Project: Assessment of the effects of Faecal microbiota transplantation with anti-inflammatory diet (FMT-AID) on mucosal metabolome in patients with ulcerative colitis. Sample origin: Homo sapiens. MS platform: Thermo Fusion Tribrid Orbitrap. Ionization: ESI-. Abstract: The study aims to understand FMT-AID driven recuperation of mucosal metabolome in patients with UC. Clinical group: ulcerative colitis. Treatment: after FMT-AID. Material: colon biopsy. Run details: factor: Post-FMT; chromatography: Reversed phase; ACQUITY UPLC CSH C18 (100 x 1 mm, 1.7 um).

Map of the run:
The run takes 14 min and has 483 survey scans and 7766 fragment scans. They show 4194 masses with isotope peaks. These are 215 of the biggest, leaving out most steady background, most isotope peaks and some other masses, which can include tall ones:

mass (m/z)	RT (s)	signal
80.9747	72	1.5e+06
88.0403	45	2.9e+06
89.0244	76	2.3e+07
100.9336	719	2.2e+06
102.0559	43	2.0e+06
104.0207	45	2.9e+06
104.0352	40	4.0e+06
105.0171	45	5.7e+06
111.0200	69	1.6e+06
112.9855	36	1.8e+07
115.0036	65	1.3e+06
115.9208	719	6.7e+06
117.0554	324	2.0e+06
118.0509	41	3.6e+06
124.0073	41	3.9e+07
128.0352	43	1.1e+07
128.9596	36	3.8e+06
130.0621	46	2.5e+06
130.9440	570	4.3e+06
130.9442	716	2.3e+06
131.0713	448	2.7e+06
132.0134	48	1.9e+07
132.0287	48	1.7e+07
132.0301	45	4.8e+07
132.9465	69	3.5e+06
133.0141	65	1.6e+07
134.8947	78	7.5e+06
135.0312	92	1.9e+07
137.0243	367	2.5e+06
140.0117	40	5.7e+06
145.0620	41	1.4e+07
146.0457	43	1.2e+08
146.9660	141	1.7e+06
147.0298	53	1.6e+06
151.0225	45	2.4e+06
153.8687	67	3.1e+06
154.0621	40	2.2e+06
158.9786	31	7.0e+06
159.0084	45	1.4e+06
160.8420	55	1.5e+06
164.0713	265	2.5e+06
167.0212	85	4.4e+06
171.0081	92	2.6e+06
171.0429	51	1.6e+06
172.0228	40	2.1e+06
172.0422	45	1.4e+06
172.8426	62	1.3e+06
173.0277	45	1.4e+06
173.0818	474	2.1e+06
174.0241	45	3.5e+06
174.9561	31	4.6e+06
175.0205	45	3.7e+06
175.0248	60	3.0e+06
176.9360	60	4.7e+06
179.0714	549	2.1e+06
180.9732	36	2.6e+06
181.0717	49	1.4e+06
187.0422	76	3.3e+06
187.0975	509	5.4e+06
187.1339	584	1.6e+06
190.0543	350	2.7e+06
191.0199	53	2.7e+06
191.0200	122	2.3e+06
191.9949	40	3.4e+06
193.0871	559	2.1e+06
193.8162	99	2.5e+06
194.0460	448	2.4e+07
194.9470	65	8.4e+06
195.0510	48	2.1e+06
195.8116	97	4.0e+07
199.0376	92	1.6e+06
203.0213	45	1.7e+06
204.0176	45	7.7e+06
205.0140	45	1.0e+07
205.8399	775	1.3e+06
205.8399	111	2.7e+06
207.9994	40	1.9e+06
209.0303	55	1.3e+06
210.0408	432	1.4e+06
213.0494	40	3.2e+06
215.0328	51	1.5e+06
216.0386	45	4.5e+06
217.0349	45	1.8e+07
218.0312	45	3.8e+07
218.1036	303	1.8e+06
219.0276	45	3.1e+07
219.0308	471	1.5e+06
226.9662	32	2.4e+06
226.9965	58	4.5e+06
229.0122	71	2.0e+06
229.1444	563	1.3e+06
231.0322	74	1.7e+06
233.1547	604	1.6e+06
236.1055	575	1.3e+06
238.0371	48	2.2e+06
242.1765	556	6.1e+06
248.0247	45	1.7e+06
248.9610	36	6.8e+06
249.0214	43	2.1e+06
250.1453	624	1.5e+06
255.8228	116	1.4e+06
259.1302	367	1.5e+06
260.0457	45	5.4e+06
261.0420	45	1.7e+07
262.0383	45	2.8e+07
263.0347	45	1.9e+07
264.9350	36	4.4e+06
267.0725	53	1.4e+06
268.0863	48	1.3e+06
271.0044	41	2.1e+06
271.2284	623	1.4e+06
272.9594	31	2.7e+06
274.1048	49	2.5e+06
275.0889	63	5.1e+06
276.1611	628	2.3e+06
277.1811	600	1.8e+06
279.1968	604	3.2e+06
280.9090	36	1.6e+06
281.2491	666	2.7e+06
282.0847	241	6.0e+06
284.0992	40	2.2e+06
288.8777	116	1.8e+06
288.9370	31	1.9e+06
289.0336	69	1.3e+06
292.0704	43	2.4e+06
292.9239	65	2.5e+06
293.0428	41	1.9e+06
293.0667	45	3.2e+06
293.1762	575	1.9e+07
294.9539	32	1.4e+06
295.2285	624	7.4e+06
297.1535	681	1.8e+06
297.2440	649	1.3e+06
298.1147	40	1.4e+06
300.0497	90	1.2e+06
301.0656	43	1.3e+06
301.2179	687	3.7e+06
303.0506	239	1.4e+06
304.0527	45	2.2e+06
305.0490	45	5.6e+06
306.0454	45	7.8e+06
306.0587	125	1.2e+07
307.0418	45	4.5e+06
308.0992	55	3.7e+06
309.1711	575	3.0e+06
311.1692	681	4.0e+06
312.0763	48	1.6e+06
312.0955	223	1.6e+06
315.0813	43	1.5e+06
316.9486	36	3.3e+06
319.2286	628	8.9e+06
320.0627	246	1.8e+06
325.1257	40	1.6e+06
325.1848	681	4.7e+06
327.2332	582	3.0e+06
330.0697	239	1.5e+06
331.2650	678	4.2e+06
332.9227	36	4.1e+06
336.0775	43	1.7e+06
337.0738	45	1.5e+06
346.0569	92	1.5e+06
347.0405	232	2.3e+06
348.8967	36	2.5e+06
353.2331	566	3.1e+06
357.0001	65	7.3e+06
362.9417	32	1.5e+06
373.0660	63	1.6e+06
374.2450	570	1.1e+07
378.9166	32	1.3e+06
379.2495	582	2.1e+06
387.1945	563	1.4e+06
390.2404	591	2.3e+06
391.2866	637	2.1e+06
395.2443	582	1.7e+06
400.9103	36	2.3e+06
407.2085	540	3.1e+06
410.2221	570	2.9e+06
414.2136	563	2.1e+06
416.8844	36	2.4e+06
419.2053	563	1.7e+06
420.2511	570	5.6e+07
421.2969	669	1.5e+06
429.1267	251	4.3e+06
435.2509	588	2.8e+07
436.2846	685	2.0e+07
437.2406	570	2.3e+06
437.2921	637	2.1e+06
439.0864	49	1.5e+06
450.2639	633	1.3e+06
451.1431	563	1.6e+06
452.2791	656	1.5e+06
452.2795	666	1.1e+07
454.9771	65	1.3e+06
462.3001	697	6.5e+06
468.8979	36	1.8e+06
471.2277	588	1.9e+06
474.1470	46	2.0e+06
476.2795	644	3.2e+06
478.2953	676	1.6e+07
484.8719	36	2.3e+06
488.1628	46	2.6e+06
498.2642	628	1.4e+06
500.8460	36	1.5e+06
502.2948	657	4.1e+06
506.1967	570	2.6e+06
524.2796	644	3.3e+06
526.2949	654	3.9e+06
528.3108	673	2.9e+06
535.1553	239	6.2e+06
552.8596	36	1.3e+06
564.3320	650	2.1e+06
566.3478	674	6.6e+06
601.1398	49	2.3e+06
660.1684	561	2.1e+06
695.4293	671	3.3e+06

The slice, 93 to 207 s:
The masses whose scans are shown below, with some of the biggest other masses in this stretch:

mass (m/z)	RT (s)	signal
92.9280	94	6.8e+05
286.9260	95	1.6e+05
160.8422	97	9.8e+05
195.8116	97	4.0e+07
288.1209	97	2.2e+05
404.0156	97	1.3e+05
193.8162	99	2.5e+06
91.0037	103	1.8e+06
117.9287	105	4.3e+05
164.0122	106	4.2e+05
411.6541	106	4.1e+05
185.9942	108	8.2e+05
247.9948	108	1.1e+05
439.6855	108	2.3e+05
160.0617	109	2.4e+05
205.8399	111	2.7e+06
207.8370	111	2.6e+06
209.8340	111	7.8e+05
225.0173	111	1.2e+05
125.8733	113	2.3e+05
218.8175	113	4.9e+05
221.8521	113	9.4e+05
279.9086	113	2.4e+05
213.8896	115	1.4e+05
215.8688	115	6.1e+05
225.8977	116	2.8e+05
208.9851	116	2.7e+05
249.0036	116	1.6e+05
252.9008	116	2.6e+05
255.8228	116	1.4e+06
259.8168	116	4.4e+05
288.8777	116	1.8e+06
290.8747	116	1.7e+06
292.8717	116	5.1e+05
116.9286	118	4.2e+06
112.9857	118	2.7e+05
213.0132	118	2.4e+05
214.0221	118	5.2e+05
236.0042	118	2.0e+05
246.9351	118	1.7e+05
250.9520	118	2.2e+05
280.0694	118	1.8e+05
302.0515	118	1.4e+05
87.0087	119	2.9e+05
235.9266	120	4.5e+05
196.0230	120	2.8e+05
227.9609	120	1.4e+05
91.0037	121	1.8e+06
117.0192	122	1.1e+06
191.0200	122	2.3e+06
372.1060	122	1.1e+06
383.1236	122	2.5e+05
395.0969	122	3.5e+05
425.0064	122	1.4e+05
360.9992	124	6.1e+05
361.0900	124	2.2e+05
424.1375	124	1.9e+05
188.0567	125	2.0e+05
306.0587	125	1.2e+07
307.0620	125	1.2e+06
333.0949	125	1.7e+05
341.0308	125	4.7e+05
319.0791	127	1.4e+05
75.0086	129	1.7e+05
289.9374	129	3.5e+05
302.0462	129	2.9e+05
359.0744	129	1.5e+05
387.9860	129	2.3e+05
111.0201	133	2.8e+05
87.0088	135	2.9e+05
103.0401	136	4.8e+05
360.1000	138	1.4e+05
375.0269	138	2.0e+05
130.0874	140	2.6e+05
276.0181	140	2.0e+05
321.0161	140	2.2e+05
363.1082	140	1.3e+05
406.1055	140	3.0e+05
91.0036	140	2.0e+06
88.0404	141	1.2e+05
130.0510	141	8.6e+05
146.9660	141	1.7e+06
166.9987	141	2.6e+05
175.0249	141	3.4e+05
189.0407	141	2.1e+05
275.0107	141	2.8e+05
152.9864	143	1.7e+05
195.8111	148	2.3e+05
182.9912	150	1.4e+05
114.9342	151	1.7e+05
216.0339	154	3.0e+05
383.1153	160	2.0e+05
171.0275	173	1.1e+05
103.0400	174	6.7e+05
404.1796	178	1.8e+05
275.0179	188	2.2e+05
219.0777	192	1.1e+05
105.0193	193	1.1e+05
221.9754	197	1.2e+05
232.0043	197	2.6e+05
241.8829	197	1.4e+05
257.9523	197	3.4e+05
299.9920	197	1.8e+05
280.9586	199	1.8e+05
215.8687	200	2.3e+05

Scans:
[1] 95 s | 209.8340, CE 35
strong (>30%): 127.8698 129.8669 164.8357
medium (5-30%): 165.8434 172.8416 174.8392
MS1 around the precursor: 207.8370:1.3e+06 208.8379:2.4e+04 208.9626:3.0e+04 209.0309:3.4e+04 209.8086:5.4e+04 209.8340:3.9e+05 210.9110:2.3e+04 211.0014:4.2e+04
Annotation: Likely inorganic or metal-containing ion.

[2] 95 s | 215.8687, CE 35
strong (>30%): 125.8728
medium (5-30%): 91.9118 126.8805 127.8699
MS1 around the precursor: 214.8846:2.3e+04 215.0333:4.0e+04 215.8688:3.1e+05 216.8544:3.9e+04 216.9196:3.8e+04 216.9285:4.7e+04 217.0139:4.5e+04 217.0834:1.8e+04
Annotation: Likely inorganic or metal-containing ion.

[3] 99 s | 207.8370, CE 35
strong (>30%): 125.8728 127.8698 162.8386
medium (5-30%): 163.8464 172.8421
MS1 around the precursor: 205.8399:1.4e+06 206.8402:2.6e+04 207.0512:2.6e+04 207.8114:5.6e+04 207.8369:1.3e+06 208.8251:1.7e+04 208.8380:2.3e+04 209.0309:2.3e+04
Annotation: Likely inorganic or metal-containing ion.

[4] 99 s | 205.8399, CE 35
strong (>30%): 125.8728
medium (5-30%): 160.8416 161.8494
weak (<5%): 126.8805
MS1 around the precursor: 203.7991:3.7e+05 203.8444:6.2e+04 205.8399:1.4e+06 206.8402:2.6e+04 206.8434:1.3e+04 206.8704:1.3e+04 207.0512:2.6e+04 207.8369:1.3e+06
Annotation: Likely inorganic or metal-containing ion.

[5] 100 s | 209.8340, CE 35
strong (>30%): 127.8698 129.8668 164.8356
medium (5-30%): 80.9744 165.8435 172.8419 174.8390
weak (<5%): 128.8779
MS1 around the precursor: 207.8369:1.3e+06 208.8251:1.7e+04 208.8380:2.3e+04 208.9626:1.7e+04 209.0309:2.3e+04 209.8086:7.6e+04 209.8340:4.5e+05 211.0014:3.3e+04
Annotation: Likely inorganic or metal-containing ion.

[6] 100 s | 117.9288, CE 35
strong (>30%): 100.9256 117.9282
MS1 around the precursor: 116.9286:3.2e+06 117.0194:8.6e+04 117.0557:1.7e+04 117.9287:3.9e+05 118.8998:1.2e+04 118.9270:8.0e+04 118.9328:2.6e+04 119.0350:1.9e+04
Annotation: Likely inorganic or metal-containing ion. A better scan would help confirm this.

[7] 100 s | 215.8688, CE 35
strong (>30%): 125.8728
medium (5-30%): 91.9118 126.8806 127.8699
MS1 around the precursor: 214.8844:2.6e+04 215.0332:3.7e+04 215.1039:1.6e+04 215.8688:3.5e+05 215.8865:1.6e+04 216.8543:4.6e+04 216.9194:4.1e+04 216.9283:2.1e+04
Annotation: Likely inorganic or metal-containing ion.

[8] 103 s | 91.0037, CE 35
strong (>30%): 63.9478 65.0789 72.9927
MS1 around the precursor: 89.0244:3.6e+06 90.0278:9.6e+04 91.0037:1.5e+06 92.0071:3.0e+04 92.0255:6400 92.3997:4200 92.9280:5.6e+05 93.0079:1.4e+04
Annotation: Precursor loses H2O to 72.9927. Composition C2H3O4-; not identified further.

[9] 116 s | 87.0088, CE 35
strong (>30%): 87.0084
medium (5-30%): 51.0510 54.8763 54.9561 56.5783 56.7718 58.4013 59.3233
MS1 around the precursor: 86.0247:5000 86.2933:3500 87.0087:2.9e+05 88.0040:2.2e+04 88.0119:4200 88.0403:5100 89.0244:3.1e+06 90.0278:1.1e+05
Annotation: Ion formula probably C3H3O3-. This ion alone may not settle the call. Some main peaks are unassigned, so the spectrum may be mixed.

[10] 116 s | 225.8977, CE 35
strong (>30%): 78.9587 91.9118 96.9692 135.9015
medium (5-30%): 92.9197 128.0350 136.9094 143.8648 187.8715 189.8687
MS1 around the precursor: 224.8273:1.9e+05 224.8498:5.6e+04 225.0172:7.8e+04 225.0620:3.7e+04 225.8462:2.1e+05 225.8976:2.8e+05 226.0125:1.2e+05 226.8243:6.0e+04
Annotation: Likely inorganic or metal-containing ion. The spectrum may be mixed.

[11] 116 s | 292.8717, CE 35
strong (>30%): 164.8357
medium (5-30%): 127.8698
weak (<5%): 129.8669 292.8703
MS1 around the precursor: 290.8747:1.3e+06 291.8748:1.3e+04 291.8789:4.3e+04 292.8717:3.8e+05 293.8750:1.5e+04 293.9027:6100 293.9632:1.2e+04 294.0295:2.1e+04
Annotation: Likely inorganic or metal-containing ion.

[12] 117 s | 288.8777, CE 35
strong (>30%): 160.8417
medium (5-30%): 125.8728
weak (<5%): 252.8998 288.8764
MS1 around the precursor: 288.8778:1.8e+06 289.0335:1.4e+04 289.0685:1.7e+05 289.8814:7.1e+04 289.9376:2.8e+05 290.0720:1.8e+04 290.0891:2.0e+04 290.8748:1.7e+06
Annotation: Likely inorganic or metal-containing ion.

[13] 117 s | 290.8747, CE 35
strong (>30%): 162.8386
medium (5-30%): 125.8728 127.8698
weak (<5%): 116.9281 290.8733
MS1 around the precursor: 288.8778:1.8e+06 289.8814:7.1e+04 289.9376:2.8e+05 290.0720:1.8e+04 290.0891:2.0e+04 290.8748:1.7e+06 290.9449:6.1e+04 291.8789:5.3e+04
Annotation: Likely inorganic or metal-containing ion.

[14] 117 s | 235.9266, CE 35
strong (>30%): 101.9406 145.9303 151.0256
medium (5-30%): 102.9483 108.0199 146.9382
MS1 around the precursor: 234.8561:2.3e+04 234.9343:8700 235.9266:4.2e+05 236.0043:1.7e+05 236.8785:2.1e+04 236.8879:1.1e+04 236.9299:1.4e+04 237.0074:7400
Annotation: Likely inorganic or metal-containing ion.

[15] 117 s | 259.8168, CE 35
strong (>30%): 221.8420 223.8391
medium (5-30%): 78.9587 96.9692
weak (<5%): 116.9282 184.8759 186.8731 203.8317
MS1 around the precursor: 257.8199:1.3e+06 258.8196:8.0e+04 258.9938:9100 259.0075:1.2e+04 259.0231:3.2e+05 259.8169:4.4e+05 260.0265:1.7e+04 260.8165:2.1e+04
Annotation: Likely inorganic or metal-containing ion.

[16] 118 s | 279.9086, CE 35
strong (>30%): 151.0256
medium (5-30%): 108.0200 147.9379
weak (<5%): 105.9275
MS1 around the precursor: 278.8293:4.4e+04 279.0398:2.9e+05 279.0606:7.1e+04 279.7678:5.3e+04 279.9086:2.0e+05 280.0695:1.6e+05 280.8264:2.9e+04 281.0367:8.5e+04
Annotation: Likely inorganic or metal-containing ion. A better scan would help confirm this. The spectrum may be mixed.

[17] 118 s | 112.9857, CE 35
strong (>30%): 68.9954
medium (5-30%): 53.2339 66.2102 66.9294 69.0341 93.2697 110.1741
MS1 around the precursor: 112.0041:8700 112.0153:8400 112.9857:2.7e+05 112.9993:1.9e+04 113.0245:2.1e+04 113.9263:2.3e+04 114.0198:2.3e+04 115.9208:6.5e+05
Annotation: Precursor loses CO2 to 68.9954. Likely Trifluoroacetic acid, O=C(O)C(F)(F)F (C2HF3O2, [M-H]-). Class: Carboxylic acids and derivatives.
Chance of each structure for C2HF3O2 [M-H]-: Trifluoroacetic acid, O=C(O)C(F)(F)F, p=81%; other, p=19%

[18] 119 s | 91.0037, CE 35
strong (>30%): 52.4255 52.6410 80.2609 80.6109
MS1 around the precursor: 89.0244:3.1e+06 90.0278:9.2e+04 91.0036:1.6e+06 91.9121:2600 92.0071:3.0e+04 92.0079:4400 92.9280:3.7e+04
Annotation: Ion formula probably C2H3O4-. A better scan would help confirm this. Some main peaks are unassigned, so the spectrum may be mixed.

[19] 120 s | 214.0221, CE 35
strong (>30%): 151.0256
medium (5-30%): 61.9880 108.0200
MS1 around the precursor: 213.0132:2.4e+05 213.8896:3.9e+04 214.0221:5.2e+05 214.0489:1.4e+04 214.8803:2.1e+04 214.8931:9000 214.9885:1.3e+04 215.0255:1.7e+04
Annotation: Composition C5H4N5O5-; not identified further.

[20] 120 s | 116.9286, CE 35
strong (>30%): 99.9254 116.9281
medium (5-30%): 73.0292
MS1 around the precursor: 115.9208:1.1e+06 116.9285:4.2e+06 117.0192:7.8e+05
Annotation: Likely inorganic or metal-containing ion. A better scan would help confirm this.

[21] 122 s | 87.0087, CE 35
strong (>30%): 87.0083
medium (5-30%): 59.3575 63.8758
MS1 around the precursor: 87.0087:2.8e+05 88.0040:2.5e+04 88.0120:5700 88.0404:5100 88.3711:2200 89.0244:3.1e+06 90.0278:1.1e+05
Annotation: Ion formula probably C3H3O3-. A better scan would help confirm this.

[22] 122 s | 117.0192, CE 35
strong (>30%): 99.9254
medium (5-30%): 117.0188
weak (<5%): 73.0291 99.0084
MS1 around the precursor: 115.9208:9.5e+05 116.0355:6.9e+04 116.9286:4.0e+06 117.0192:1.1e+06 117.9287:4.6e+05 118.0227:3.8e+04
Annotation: Composition C4H5O4-; not identified further. The spectrum may be mixed.

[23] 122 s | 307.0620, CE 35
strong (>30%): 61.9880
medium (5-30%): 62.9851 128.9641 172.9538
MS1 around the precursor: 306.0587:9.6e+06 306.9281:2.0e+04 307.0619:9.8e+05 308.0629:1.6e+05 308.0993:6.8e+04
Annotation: Not annotated.

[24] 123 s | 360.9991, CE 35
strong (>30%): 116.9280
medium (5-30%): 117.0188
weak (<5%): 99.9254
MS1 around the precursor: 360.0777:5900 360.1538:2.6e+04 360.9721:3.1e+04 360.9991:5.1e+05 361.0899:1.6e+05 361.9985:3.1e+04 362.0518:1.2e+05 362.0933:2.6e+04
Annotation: Likely inorganic or metal-containing ion.

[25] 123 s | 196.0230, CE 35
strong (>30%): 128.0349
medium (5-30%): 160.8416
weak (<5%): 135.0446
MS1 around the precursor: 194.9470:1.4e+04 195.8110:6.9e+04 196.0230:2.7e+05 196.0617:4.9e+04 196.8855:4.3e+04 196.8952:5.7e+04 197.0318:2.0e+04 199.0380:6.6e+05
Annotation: Likely inorganic or metal-containing ion. A better scan would help confirm this.

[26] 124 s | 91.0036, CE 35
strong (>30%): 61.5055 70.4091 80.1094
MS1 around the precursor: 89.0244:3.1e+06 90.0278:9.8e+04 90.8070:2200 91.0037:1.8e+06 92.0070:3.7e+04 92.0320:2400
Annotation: Ion formula probably C2H3O4-. A better scan would help confirm this. Some main peaks are unassigned, so the spectrum may be mixed.

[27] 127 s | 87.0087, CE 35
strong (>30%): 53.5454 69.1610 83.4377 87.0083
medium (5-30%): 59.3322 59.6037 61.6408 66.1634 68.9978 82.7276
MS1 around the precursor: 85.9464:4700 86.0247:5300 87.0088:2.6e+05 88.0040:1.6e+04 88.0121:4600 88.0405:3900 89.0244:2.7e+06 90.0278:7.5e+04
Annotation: Precursor loses H2O to 68.9978. Ion formula probably C3H3O3-. A better scan would help confirm this. Some main peaks are unassigned, so the spectrum may be mixed.

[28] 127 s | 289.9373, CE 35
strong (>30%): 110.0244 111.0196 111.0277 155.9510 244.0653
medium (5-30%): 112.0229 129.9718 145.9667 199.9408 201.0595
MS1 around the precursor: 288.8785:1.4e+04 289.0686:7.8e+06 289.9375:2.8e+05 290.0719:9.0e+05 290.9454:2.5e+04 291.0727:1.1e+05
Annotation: Likely inorganic or metal-containing ion. A better scan would help confirm this. The spectrum may be mixed.

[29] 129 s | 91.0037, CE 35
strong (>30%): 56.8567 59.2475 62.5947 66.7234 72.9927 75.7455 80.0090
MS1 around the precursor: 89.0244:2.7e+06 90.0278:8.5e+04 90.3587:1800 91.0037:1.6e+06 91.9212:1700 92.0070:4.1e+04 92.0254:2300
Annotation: Precursor loses H2O to 72.9927. Ion formula probably C2H3O4-. A better scan would help confirm this. Some main peaks are unassigned, so the spectrum may be mixed.

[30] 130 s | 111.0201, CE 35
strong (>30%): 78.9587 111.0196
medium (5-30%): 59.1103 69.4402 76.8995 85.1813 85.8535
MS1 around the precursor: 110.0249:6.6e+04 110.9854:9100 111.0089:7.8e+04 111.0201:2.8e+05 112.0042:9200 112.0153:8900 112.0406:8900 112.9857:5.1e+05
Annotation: Ion formula probably C4H3N2O2-. A better scan would help confirm this.

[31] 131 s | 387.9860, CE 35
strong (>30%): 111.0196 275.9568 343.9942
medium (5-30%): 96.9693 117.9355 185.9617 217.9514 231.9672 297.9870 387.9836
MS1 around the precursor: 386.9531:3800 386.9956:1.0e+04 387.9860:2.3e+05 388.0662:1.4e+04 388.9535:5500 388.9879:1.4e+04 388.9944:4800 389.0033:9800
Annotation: Likely inorganic or metal-containing ion.

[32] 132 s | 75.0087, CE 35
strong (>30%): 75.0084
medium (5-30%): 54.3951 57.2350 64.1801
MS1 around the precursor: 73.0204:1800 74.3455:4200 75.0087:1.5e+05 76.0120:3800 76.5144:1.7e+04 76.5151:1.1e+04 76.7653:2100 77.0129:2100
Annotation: Composition C2H3O3-; not identified further. A better scan would help confirm this.

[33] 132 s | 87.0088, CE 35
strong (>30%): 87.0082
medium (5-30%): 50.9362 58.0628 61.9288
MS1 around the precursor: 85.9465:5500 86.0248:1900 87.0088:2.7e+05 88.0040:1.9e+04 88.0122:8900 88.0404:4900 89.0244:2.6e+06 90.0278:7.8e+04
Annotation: Composition C3H3O3-; not identified further.

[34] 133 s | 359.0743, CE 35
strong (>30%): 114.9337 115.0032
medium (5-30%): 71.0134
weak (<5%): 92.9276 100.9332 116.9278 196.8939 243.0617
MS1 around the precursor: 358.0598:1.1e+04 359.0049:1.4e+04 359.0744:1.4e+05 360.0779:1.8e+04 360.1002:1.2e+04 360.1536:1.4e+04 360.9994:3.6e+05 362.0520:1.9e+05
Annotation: Unknown.

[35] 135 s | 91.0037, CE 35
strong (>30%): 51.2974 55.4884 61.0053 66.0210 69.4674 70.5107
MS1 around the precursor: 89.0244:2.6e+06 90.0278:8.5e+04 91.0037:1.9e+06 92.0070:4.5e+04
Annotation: Ion formula probably C2H3O4-. A better scan would help confirm this. Some main peaks are unassigned, so the spectrum may be mixed.

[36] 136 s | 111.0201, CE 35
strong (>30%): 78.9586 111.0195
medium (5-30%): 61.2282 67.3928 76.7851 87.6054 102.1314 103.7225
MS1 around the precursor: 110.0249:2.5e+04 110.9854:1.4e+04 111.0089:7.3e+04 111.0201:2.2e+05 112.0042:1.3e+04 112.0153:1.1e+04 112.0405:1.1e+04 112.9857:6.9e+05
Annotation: Ion formula probably C4H3N2O2-. A better scan would help confirm this. Some main peaks are unassigned, so the spectrum may be mixed.

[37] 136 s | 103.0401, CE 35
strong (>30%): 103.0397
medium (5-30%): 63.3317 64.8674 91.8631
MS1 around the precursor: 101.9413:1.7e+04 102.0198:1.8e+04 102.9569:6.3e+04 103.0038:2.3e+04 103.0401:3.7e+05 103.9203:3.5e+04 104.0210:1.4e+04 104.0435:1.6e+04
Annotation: Composition C4H7O3-; not identified further. A better scan would help confirm this.

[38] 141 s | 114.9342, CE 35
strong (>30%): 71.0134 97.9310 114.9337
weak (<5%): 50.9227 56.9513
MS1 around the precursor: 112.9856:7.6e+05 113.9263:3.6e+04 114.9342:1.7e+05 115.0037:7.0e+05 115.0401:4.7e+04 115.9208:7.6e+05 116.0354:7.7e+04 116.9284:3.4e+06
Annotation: Likely inorganic or metal-containing ion. The spectrum may be mixed.

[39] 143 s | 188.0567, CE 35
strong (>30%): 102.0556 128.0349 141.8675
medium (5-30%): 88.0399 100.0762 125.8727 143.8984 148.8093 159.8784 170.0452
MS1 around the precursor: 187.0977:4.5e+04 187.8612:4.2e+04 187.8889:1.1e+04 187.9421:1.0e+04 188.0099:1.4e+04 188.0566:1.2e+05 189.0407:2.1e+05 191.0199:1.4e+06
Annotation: Precursor loses H2O to 170.0452, C2H4O2 to 128.0349, C3H2O3 to 102.0556. Composition C7H10NO5-; not identified further. Class: Carboxylic acids and derivatives.

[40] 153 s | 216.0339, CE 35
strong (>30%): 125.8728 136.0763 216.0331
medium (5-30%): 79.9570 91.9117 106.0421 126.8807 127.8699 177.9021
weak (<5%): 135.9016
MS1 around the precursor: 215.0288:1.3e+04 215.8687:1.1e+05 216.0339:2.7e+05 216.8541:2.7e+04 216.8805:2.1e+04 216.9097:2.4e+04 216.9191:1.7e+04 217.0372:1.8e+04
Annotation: Precursor loses SO3 to 136.0763. Ion C8H10NO4S-, likely [M-H]- of C8H11NO4S; structure open. This spectrum alone may not be enough to confirm it.

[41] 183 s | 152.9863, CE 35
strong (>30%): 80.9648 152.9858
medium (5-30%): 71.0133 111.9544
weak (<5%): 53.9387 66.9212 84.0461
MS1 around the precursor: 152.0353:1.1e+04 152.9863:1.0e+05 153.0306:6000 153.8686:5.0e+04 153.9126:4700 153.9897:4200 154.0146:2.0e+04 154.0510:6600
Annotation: Ion C3H5O5S-, likely [M-H]- of C3H6O5S; structure open.
Chance of each structure for C3H6O5S [M-H]-: 3-Sulfopropanoic acid, O=C(O)CCS(=O)(=O)O, p=15%; 1,1-dihydroxyprop-2-ene-1-sulfonic acid, C=CC(O)(O)S(=O)(=O)O, p=7%; 3-sulfolactaldehyde, O=CC(O)CS(=O)(=O)O, p=4%; other, p=74%

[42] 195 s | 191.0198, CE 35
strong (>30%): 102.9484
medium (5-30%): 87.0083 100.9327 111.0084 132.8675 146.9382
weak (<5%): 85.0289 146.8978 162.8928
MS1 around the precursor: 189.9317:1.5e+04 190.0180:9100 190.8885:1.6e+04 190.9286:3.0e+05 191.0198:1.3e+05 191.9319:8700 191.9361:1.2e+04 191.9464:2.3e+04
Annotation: Composition C6H7O7-; not identified further. Some main peaks are unassigned, so the spectrum may be mixed. The spectrum may be mixed.

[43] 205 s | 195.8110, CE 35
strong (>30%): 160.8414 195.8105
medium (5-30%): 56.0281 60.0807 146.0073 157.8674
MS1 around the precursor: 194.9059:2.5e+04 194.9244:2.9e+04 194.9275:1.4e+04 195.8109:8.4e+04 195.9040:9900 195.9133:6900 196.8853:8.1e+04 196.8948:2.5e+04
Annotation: Likely inorganic or metal-containing ion.

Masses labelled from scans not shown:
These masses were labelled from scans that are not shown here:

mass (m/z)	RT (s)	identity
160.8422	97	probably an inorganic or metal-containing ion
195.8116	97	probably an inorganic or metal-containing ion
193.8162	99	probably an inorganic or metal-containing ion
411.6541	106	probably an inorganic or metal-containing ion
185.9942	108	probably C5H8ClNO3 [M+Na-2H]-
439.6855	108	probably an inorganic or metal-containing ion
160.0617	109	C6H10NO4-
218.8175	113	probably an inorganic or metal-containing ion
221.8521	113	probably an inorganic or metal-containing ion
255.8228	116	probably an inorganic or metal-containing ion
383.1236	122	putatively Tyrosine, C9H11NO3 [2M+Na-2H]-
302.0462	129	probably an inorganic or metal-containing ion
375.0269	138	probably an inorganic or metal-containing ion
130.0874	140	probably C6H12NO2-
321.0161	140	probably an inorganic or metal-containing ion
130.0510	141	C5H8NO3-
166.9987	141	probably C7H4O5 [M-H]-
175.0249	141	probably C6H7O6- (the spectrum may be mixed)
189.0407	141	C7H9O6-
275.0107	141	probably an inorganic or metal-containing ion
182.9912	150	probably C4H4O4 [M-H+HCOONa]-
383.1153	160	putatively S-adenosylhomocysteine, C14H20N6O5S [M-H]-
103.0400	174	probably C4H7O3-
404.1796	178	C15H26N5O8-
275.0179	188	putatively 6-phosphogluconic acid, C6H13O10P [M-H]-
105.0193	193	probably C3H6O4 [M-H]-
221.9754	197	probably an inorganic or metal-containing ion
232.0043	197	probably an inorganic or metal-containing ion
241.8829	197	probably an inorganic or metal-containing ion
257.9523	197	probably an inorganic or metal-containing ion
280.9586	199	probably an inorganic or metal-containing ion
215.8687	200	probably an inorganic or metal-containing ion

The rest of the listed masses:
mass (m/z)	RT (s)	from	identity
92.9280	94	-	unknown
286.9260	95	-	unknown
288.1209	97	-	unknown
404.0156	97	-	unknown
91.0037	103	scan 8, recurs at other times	probably C2H3O4- (perhaps background, or a peak's tail)
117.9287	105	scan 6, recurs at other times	probably an inorganic or metal-containing ion (perhaps background, or a peak's tail)
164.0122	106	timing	probably [M-H]- of the molecule that gives 185.9942 (C5H8ClNO3)
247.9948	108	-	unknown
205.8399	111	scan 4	probably an inorganic or metal-containing ion
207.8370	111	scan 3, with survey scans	probably an isotope peak of 205.8399
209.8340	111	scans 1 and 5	probably an inorganic or metal-containing ion
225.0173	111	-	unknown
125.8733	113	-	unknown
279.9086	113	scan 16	probably an inorganic or metal-containing ion
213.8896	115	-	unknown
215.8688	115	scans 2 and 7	probably an inorganic or metal-containing ion
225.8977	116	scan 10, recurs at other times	probably an inorganic or metal-containing ion (perhaps background, or a peak's tail)
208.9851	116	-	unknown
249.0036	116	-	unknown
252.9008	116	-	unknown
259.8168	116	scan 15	probably an inorganic or metal-containing ion
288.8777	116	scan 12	probably an inorganic or metal-containing ion
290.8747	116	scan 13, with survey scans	probably an isotope peak of 288.8777
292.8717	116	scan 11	probably an inorganic or metal-containing ion
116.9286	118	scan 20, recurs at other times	probably an inorganic or metal-containing ion (perhaps background, or a peak's tail)
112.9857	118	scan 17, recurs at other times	likely Trifluoroacetic acid, C2HF3O2 [M-H]-, usually a lab contaminant (perhaps background, or a peak's tail)
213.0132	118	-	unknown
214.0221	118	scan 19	probably C5H4N5O5-
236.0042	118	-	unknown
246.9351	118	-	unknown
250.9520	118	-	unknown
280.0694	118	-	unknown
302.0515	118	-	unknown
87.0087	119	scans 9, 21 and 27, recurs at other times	tentatively C3H3O3- (the spectrum may be mixed) (perhaps background, or a peak's tail)
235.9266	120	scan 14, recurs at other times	probably an inorganic or metal-containing ion (perhaps background, or a peak's tail)
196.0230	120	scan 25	probably an inorganic or metal-containing ion
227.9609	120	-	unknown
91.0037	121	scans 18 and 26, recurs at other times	tentatively C2H3O4- (the spectrum may be mixed) (perhaps background, or a peak's tail)
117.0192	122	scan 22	probably C4H5O4- (the spectrum may be mixed)
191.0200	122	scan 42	probably C6H7O7- (the spectrum may be mixed)
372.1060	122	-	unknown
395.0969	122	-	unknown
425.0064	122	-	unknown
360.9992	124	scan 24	probably an inorganic or metal-containing ion
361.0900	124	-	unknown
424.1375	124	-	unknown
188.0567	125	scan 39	C7H10NO5-
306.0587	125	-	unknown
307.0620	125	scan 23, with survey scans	probably an isotope peak of 306.0587
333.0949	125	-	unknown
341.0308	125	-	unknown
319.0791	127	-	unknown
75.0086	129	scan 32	probably C2H3O3-
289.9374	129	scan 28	probably an inorganic or metal-containing ion
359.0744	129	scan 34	unknown
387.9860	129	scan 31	probably an inorganic or metal-containing ion
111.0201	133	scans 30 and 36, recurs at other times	tentatively C4H3N2O2- (perhaps background, or a peak's tail)
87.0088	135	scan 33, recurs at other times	probably C3H3O3- (perhaps background, or a peak's tail)
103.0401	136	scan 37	probably C4H7O3-
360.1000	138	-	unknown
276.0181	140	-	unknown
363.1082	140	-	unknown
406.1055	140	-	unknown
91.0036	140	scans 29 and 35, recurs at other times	tentatively C2H3O4- (the spectrum may be mixed) (perhaps background, or a peak's tail)
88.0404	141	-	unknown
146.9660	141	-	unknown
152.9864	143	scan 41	probably C3H6O5S [M-H]-
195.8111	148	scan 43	probably an inorganic or metal-containing ion
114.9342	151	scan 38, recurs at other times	probably an inorganic or metal-containing ion (perhaps background, or a peak's tail)
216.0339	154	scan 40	probably C8H11NO4S [M-H]-
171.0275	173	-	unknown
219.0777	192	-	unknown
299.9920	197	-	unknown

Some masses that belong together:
- At 108 s, 2 masses probably come from one molecule, C5H8ClNO3: 185.9942 [M+Na-2H]- and 164.0122 [M-H]-.